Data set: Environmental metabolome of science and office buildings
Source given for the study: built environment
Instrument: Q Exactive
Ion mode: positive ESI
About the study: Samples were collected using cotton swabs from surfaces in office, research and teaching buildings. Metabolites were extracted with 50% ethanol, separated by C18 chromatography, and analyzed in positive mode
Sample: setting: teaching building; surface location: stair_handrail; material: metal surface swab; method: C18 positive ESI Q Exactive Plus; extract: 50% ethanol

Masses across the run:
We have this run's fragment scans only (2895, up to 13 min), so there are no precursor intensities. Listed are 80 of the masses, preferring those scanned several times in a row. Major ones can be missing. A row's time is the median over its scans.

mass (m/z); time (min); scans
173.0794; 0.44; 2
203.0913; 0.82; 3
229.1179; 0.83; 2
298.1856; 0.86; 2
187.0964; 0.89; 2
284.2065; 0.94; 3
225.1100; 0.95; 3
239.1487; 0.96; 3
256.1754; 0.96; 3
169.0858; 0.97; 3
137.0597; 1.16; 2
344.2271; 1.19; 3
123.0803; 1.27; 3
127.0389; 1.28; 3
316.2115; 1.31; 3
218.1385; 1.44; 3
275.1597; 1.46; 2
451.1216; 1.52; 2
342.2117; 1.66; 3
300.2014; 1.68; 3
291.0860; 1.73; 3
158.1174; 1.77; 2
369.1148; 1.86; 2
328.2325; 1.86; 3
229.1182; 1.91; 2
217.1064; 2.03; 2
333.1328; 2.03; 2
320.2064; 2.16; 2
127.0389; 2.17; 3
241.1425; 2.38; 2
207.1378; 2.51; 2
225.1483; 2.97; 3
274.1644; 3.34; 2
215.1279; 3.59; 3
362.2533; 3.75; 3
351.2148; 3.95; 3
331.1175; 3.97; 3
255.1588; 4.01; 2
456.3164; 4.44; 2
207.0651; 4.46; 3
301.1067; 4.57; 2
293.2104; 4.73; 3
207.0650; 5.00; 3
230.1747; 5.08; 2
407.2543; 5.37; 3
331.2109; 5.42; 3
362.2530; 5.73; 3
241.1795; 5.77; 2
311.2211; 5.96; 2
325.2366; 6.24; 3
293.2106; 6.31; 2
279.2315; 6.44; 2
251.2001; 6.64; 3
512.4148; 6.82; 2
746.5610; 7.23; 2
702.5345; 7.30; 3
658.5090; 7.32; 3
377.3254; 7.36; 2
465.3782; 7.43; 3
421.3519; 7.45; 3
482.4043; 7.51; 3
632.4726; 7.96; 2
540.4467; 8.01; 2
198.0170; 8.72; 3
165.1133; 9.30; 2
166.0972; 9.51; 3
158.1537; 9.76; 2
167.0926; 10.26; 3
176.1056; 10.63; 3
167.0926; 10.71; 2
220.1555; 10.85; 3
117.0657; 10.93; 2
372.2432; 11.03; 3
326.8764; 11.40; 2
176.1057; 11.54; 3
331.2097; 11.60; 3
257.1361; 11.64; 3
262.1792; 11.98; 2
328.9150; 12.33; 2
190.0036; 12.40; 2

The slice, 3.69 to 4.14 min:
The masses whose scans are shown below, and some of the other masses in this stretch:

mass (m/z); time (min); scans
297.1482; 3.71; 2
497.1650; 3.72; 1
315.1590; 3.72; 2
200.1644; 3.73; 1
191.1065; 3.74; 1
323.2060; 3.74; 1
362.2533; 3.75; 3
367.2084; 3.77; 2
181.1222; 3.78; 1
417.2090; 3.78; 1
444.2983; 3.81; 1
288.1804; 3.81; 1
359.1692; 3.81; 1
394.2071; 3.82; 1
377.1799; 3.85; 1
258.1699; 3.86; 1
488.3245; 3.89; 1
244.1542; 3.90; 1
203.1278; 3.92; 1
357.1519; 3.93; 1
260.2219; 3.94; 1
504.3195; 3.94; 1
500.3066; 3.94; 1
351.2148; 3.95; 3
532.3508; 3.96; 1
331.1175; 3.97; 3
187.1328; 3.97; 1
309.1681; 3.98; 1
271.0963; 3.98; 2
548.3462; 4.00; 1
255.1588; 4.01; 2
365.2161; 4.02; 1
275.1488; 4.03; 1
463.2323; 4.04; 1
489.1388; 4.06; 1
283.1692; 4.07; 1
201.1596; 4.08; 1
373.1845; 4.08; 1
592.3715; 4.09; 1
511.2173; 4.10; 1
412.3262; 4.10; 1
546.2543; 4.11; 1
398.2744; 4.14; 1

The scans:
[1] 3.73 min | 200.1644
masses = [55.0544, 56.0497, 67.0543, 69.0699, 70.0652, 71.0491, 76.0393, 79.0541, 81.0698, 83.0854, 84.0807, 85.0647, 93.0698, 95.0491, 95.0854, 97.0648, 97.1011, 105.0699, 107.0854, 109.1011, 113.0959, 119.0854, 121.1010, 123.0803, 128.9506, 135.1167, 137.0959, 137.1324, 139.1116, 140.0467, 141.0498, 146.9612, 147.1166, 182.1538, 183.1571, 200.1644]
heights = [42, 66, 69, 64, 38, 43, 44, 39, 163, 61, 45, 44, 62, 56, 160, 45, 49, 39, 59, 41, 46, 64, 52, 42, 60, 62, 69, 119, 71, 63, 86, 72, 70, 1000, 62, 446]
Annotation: The ion is C11H22NO2+. Confidence 1.00.
Fragment ions:
55.0544 C4H7+
56.0497 C3H6N+
67.0543 C5H7+
69.0699 C5H9+
71.0491 C4H7O+
76.0393 C2H6NO2+
81.0698 C6H9+
83.0854 C6H11+
84.0807 C5H10N+
85.0647 C5H9O+
93.0698 C7H9+
95.0491 C6H7O+
95.0854 C7H11+
97.0648 C6H9O+
97.1011 C7H13+
107.0854 C8H11+
109.1011 C8H13+ (loss of C3H9NO2)
113.0959 C7H13O+ (loss of C4H9NO)
119.0854 C9H11+
121.1010 C9H13+
123.0803 C8H11O+
135.1167 C10H15+
137.0959 C9H13O+
137.1324 C10H17+ (loss of CH5NO2)
139.1116 C9H15O+ (loss of C2H7NO)
147.1166 C11H15+ (loss of 2 H2O + NH3)
182.1538 C11H20NO+ (loss of H2O)
200.1644 C11H22NO2+ (precursor)

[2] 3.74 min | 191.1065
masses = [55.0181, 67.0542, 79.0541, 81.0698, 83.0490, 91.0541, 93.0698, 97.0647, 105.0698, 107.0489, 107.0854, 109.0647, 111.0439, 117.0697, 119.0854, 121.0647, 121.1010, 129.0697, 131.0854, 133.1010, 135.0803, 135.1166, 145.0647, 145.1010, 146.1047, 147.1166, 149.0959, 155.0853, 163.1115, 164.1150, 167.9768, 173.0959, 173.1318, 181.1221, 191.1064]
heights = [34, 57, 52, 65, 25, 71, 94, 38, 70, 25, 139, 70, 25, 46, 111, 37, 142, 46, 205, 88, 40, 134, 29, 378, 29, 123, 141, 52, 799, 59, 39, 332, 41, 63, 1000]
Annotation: The ion is C12H15O2+. Confidence 1.00.
Fragment ions:
55.0181 C3H3O+
67.0542 C5H7+
79.0541 C6H7+
81.0698 C6H9+
91.0541 C7H7+
93.0698 C7H9+ (loss of C5H6O2)
97.0647 C6H9O+ (loss of C6H6O)
105.0698 C8H9+ (loss of C4H6O2)
107.0854 C8H11+ (loss of C4H4O2)
109.0647 C7H9O+ (loss of C5H6O)
117.0697 C9H9+ (loss of C3H6O2)
119.0854 C9H11+ (loss of C3H4O2)
121.0647 C8H9O+ (loss of C4H6O)
121.1010 C9H13+ (loss of C3H2O2)
129.0697 C10H9+ (loss of C2H6O2)
131.0854 C10H11+ (loss of C2H4O2)
133.1010 C10H13+ (loss of C2H2O2)
135.0803 C9H11O+ (loss of C3H4O)
135.1166 C10H15+ (loss of C2O2)
145.1010 C11H13+ (loss of CH2O2)
147.1166 C11H15+ (loss of CO2)
149.0959 C10H13O+ (loss of C2H2O)
155.0853 C12H11+ (loss of 2 H2O)
163.1115 C11H15O+ (loss of CO)
173.0959 C12H13O+ (loss of H2O)
191.1064 C12H15O2+ (precursor)

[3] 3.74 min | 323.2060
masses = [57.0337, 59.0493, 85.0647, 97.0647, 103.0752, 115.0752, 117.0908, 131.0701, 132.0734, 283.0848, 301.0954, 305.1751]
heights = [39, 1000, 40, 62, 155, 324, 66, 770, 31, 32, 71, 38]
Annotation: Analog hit: PPG (5) | CC(O)COC(C)COC(C)COC(C)COC(C)CO | [M+H]+ | delta +13.9793 | +O -H2. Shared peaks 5, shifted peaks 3. Formula C15H30O7, [M+H]+. The formula is firmer than the structure.
Fragment ions:
57.0337 C3H5O+
59.0493 C3H7O+
115.0752 C6H11O2+
117.0908 C6H13O2+
131.0701 C6H11O3+

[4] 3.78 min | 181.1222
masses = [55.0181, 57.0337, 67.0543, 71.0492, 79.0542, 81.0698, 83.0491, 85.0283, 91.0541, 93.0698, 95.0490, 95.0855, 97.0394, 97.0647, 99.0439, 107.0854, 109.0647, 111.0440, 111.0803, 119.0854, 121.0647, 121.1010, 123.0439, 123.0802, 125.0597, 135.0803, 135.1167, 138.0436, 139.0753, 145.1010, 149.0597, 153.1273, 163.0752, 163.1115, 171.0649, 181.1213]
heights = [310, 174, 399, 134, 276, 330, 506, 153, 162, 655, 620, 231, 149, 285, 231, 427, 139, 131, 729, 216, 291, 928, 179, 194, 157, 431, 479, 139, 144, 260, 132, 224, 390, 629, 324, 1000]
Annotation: The ion is C11H17O2+. Confidence 1.00.
Fragment ions:
55.0181 C3H3O+
57.0337 C3H5O+
67.0543 C5H7+
71.0492 C4H7O+
79.0542 C6H7+
81.0698 C6H9+
83.0491 C5H7O+ (loss of C6H10O)
85.0283 C4H5O2+ (loss of C7H12)
91.0541 C7H7+ (loss of C4H10O2)
93.0698 C7H9+ (loss of C4H8O2)
95.0490 C6H7O+ (loss of C5H10O)
95.0855 C7H11+ (loss of C4H6O2)
97.0647 C6H9O+ (loss of C5H8O)
99.0439 C5H7O2+ (loss of C6H10)
107.0854 C8H11+ (loss of C3H6O2)
109.0647 C7H9O+ (loss of C4H8O)
111.0440 C6H7O2+ (loss of C5H10)
111.0803 C7H11O+ (loss of C4H6O)
119.0854 C9H11+ (loss of C2H6O2)
121.0647 C8H9O+ (loss of C3H8O)
121.1010 C9H13+ (loss of C2H4O2)
123.0439 C7H7O2+ (loss of C4H10)
123.0802 C8H11O+ (loss of C3H6O)
125.0597 C7H9O2+ (loss of C4H8)
135.0803 C9H11O+ (loss of C2H6O)
135.1167 C10H15+ (loss of CH2O2)
139.0753 C8H11O2+ (loss of C3H6)
145.1010 C11H13+ (loss of 2 H2O)
153.1273 C10H17O+ (loss of CO)
163.1115 C11H15O+ (loss of H2O)
181.1213 C11H17O2+ (precursor)

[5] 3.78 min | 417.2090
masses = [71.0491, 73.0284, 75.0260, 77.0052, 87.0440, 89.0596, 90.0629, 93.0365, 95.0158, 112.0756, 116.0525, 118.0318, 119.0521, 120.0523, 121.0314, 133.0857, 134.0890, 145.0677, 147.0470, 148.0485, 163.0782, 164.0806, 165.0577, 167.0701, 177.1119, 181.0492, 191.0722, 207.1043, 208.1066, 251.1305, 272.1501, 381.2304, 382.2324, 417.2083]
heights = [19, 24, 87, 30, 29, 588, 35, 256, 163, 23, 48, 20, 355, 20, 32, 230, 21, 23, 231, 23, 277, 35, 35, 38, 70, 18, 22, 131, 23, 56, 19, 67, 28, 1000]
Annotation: Tentative composition C18H34NaO9+. Another ion of the same compound would help confirm this.

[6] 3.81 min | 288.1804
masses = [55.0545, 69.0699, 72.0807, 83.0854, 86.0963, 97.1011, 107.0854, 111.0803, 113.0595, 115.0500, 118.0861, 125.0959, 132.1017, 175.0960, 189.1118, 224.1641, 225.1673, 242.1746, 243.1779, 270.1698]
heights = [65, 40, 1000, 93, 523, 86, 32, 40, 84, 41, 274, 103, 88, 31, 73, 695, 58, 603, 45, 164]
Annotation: Likely formula C14H25NO5 ([M+H]+, ion C14H26NO5+). Confidence 1.00. Likely class: Carboxylic acids and derivatives.
Fragment ions:
55.0545 C4H7+
72.0807 C4H10N+
83.0854 C6H11+
86.0963 C5H12N+
97.1011 C7H13+
113.0595 C6H9O2+
118.0861 C5H12NO2+
125.0959 C8H13O+
132.1017 C6H14NO2+
189.1118 C9H17O4+ (loss of C5H9NO)
224.1641 C13H22NO2+ (loss of CH2O2 + H2O)
242.1746 C13H24NO3+ (loss of CH2O2)
270.1698 C14H24NO4+ (loss of H2O)
Possible structures for C14H25NO5 [M+H]+ (probability):
CC(C)C(NC(=O)CCCCCCCC(=O)O)C(=O)O (in silico) 18%
other 82%

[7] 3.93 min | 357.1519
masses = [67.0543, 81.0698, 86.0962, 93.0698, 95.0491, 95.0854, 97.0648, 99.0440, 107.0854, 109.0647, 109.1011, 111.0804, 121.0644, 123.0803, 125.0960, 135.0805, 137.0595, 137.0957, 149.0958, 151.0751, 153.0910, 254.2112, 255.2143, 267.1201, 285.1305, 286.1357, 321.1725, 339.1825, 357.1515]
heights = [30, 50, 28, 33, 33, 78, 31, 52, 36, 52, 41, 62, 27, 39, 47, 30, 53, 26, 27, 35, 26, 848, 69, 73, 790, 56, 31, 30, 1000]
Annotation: By mass alone: 125.0960 C8H13O+, 111.0804 C7H11O+, 109.0647 C7H9O+, 99.0440 C5H7O2+, 95.0854 C7H11+, 81.0698 C6H9+.

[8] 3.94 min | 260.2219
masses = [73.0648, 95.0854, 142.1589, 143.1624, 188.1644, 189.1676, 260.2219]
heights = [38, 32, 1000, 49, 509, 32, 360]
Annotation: Likely formula C14H29NO3 ([M+H]+, ion C14H30NO3+). Confidence 0.95. Likely class: Carboxylic acids and derivatives.
Fragment ions:
142.1589 C9H20N+
188.1644 C10H22NO2+ (loss of C4H8O)
260.2219 C14H30NO3+ (precursor)
Possible structures for C14H29NO3 [M+H]+ (probability):
CCCCCCCCC(NC(C)(C)CO)C(=O)O (in silico) 11%
other 89%

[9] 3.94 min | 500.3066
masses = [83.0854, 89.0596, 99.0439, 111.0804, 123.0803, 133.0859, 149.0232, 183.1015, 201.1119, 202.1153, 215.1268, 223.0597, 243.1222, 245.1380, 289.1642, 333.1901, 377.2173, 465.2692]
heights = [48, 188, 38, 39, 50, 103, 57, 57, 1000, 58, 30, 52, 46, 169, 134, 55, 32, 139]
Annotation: Likely formula C22H42O11 ([M+NH4]+, ion C22H46NO11+). Confidence 0.95.
Fragment ions:
83.0854 C6H11+
89.0596 C4H9O2+
123.0803 C8H11O+
133.0859 C6H13O3+
149.0232 C8H5O3+
183.1015 C10H15O3+
201.1119 C10H17O4+
223.0597 C11H11O5+
243.1222 C12H19O5+
245.1380 C12H21O5+
465.2692 C22H41O10+ (loss of H2O + NH3)

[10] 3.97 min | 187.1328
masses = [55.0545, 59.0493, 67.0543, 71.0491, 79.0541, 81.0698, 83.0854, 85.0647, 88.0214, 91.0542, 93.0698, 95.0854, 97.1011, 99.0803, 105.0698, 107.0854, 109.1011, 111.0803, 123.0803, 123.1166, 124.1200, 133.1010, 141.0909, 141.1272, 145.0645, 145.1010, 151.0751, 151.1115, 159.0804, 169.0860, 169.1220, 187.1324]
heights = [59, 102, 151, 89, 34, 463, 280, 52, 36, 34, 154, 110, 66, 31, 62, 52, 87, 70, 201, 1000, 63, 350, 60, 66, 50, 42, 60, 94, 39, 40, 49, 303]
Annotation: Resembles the [M+H]+ spectrum of 3-hydroxy-8-undecenoic acid (CCC=CCCCCC(O)CC(=O)O, m/z 201.1485); the precursor differs by -CH2. (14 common, 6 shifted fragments) So [M+H]+ of C10H18O3. The link is tentative.
Fragment ions:
55.0545 C4H7+
59.0493 C3H7O+
67.0543 C5H7+
71.0491 C4H7O+
79.0541 C6H7+
81.0698 C6H9+
83.0854 C6H11+
85.0647 C5H9O+
91.0542 C7H7+
93.0698 C7H9+
95.0854 C7H11+ (loss of C3H8O3)
97.1011 C7H13+ (loss of C3H6O3)
105.0698 C8H9+
107.0854 C8H11+
109.1011 C8H13+ (loss of C2H6O3)
123.0803 C8H11O+
123.1166 C9H15+ (loss of CH2O2 + H2O)
133.1010 C10H13+ (loss of 3 H2O)
141.1272 C9H17O+ (loss of CH2O2)
151.1115 C10H15O+ (loss of 2 H2O)
169.1220 C10H17O2+ (loss of H2O)
187.1324 C10H19O3+ (precursor)

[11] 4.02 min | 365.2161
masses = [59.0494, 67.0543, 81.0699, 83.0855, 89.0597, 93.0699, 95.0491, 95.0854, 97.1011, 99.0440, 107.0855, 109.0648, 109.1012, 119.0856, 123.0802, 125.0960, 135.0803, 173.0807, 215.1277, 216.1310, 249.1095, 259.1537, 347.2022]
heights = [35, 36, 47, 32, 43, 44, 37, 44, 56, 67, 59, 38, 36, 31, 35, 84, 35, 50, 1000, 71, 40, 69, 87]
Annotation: Tentative composition C17H33O8+. Confidence 0.51.
Fragment ions:
81.0699 C6H9+
89.0597 C4H9O2+
93.0699 C7H9+
95.0854 C7H11+
97.1011 C7H13+
99.0440 C5H7O2+
107.0855 C8H11+
125.0960 C8H13O+
173.0807 C8H13O4+
215.1277 C11H19O4+
259.1537 C13H23O5+

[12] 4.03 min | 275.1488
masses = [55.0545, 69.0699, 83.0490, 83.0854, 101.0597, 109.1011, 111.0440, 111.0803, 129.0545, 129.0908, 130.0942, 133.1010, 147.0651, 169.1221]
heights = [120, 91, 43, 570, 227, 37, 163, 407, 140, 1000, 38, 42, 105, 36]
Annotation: Likely formula C13H22O6 ([M+H]+, ion C13H23O6+). Confidence 0.96.
Fragment ions:
55.0545 C4H7+
69.0699 C5H9+
83.0490 C5H7O+
83.0854 C6H11+
101.0597 C5H9O2+
111.0440 C6H7O2+
111.0803 C7H11O+
129.0545 C6H9O3+
129.0908 C7H13O2+
133.1010 C10H13+
147.0651 C6H11O4+

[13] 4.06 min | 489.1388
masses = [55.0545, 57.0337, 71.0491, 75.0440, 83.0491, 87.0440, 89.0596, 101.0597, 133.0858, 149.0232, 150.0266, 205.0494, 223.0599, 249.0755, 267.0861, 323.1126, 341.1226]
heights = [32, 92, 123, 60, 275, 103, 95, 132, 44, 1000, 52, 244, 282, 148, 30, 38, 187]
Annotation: Level 4: C24H24O11 | [M+H]+.
Fragment ions:
57.0337 C3H5O+
71.0491 C4H7O+
75.0440 C3H7O2+
83.0491 C5H7O+
87.0440 C4H7O2+
89.0596 C4H9O2+
101.0597 C5H9O2+
133.0858 C6H13O3+
149.0232 C8H5O3+
205.0494 C11H9O4+
223.0599 C11H11O5+
249.0755 C13H13O5+
341.1226 C16H21O8+

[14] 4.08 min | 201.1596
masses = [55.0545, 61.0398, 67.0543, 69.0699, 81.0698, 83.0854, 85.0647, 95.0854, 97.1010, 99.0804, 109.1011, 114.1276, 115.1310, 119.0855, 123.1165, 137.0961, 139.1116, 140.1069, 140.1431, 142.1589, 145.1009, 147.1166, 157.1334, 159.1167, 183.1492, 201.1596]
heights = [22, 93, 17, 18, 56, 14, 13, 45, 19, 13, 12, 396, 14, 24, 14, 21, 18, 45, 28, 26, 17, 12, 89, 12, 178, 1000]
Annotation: Likely formula C10H20N2O2 ([M+H]+, ion C10H21N2O2+). Confidence 0.93.
Fragment ions:
55.0545 C4H7+
67.0543 C5H7+
69.0699 C5H9+
81.0698 C6H9+
95.0854 C7H11+
97.1010 C7H13+
114.1276 C7H16N+ (loss of C3H5NO2)
119.0855 C9H11+
137.0961 C9H13O+
139.1116 C9H15O+ (loss of CH6N2O)
140.1069 C8H14NO+ (loss of C2H7NO)
140.1431 C9H18N+ (loss of CH3NO2)
142.1589 C9H20N+ (loss of CHNO2)
157.1334 C8H17N2O+ (loss of C2H4O)
183.1492 C10H19N2O+ (loss of H2O)
201.1596 C10H21N2O2+ (precursor)

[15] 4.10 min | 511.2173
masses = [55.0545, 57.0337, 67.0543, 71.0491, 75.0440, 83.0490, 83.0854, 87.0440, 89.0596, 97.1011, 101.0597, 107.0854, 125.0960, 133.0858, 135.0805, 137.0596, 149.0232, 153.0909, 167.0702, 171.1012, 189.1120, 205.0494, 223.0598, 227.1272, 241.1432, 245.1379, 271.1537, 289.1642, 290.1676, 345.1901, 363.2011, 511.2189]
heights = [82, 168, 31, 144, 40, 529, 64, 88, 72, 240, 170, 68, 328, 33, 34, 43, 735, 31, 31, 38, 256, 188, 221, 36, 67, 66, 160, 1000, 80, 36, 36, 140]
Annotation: Formula candidates: C25H35O11+ 0.86. Assuming C25H35O11+: assigned product ions: 289.1642 C14H25O6+, 271.1537 C14H23O5+, 245.1379 C12H21O5+, 241.1432 C13H21O4+, 223.0598 C11H11O5+, 205.0494 C11H9O4+, 189.1120 C9H17O4+, 149.0232 C8H5O3+, 137.0596 C8H9O2+, 125.0960 C8H13O+, 107.0854 C8H11+, 101.0597 C5H9O2+, 97.1011 C7H13+, 89.0596 C4H9O2+, 87.0440 C4H7O2+, 83.0854 C6H11+, 83.0490 C5H7O+, 75.0440 C3H7O2+, 71.0491 C4H7O+, 57.0337 C3H5O+, 55.0545 C4H7+.

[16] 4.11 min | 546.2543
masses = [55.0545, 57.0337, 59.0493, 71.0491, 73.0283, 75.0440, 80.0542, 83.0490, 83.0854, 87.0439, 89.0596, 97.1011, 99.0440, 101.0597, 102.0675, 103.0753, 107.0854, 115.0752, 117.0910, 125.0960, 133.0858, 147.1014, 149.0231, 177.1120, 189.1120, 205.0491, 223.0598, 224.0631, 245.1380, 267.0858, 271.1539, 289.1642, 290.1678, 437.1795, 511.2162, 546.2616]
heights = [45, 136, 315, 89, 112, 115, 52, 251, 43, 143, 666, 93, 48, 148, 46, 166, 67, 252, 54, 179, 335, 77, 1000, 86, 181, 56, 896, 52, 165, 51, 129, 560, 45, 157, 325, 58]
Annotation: Tentative composition C25H40NO12+. Confidence 0.70.
Fragment ions:
55.0545 C4H7+
57.0337 C3H5O+
59.0493 C3H7O+
71.0491 C4H7O+
73.0283 C3H5O2+
75.0440 C3H7O2+
83.0490 C5H7O+
83.0854 C6H11+
87.0439 C4H7O2+
89.0596 C4H9O2+
97.1011 C7H13+
99.0440 C5H7O2+
101.0597 C5H9O2+
103.0753 C5H11O2+
107.0854 C8H11+
115.0752 C6H11O2+
117.0910 C6H13O2+
125.0960 C8H13O+
133.0858 C6H13O3+
147.1014 C7H15O3+
149.0231 C8H5O3+
177.1120 C8H17O4+
189.1120 C9H17O4+
205.0491 C11H9O4+
223.0598 C11H11O5+
245.1380 C12H21O5+
267.0858 C13H15O6+
271.1539 C14H23O5+
289.1642 C14H25O6+
437.1795 C22H29O9+
511.2162 C25H35O11+ (loss of H2O + NH3)

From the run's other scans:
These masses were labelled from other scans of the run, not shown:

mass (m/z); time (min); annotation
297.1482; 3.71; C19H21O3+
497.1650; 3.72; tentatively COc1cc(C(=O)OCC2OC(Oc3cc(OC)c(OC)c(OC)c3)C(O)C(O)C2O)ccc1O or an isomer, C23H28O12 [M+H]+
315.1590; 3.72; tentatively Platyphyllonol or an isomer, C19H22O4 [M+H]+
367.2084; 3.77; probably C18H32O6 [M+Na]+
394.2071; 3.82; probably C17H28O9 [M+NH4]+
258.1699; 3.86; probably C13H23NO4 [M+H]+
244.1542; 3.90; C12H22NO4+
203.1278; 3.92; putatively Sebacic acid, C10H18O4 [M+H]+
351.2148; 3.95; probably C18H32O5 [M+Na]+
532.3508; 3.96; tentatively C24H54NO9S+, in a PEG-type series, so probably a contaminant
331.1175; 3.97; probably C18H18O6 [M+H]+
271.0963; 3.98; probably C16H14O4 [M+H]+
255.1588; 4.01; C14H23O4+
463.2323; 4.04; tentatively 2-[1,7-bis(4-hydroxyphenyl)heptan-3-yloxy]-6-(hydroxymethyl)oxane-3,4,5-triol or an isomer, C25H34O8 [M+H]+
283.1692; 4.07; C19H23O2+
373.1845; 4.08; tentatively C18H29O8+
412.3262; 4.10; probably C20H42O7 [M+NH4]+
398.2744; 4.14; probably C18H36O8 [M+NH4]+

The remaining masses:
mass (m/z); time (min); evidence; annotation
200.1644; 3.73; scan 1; C11H22NO2+
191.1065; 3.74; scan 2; C12H15O2+
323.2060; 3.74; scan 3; probably C15H30O7 [M+H]+
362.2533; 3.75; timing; probably [M+NH4]+ of the molecule that gives 367.2084 (C18H32O6)
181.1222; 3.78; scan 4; C11H17O2+
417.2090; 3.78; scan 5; tentatively C18H34NaO9+
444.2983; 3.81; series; probably a PEG-type polymer or detergent, one of a series with steps of C2H4O
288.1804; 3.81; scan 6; probably C14H25NO5 [M+H]+
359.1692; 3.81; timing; probably [M+H-H2O]+ of the molecule that gives 394.2071 (C17H28O9)
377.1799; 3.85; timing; probably [M+H]+ of the molecule that gives 394.2071 (C17H28O9)
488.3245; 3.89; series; probably a PEG-type polymer or detergent, one of a series with steps of C2H4O
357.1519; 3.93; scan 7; unlabelled
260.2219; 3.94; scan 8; probably C14H29NO3 [M+H]+
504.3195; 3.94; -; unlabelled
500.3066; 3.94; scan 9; probably C22H42O11 [M+NH4]+
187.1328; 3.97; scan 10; probably C10H18O3 [M+H]+
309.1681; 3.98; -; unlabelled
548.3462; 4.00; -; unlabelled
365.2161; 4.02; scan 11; tentatively C17H33O8+
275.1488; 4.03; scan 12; probably C13H22O6 [M+H]+
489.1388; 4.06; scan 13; probably C24H24O11 [M+H]+
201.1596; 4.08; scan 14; probably C10H20N2O2 [M+H]+
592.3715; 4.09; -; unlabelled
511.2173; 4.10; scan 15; unlabelled
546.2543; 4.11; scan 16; tentatively C25H40NO12+

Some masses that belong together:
- At 3.77 min, 2 masses probably come from one molecule, C18H32O6: 367.2084 [M+Na]+ and 362.2533 [M+NH4]+.
- At 3.82 min, 3 masses probably come from one molecule, C17H28O9: 394.2071 [M+NH4]+, 377.1799 [M+H]+ and 359.1692 [M+H-H2O]+.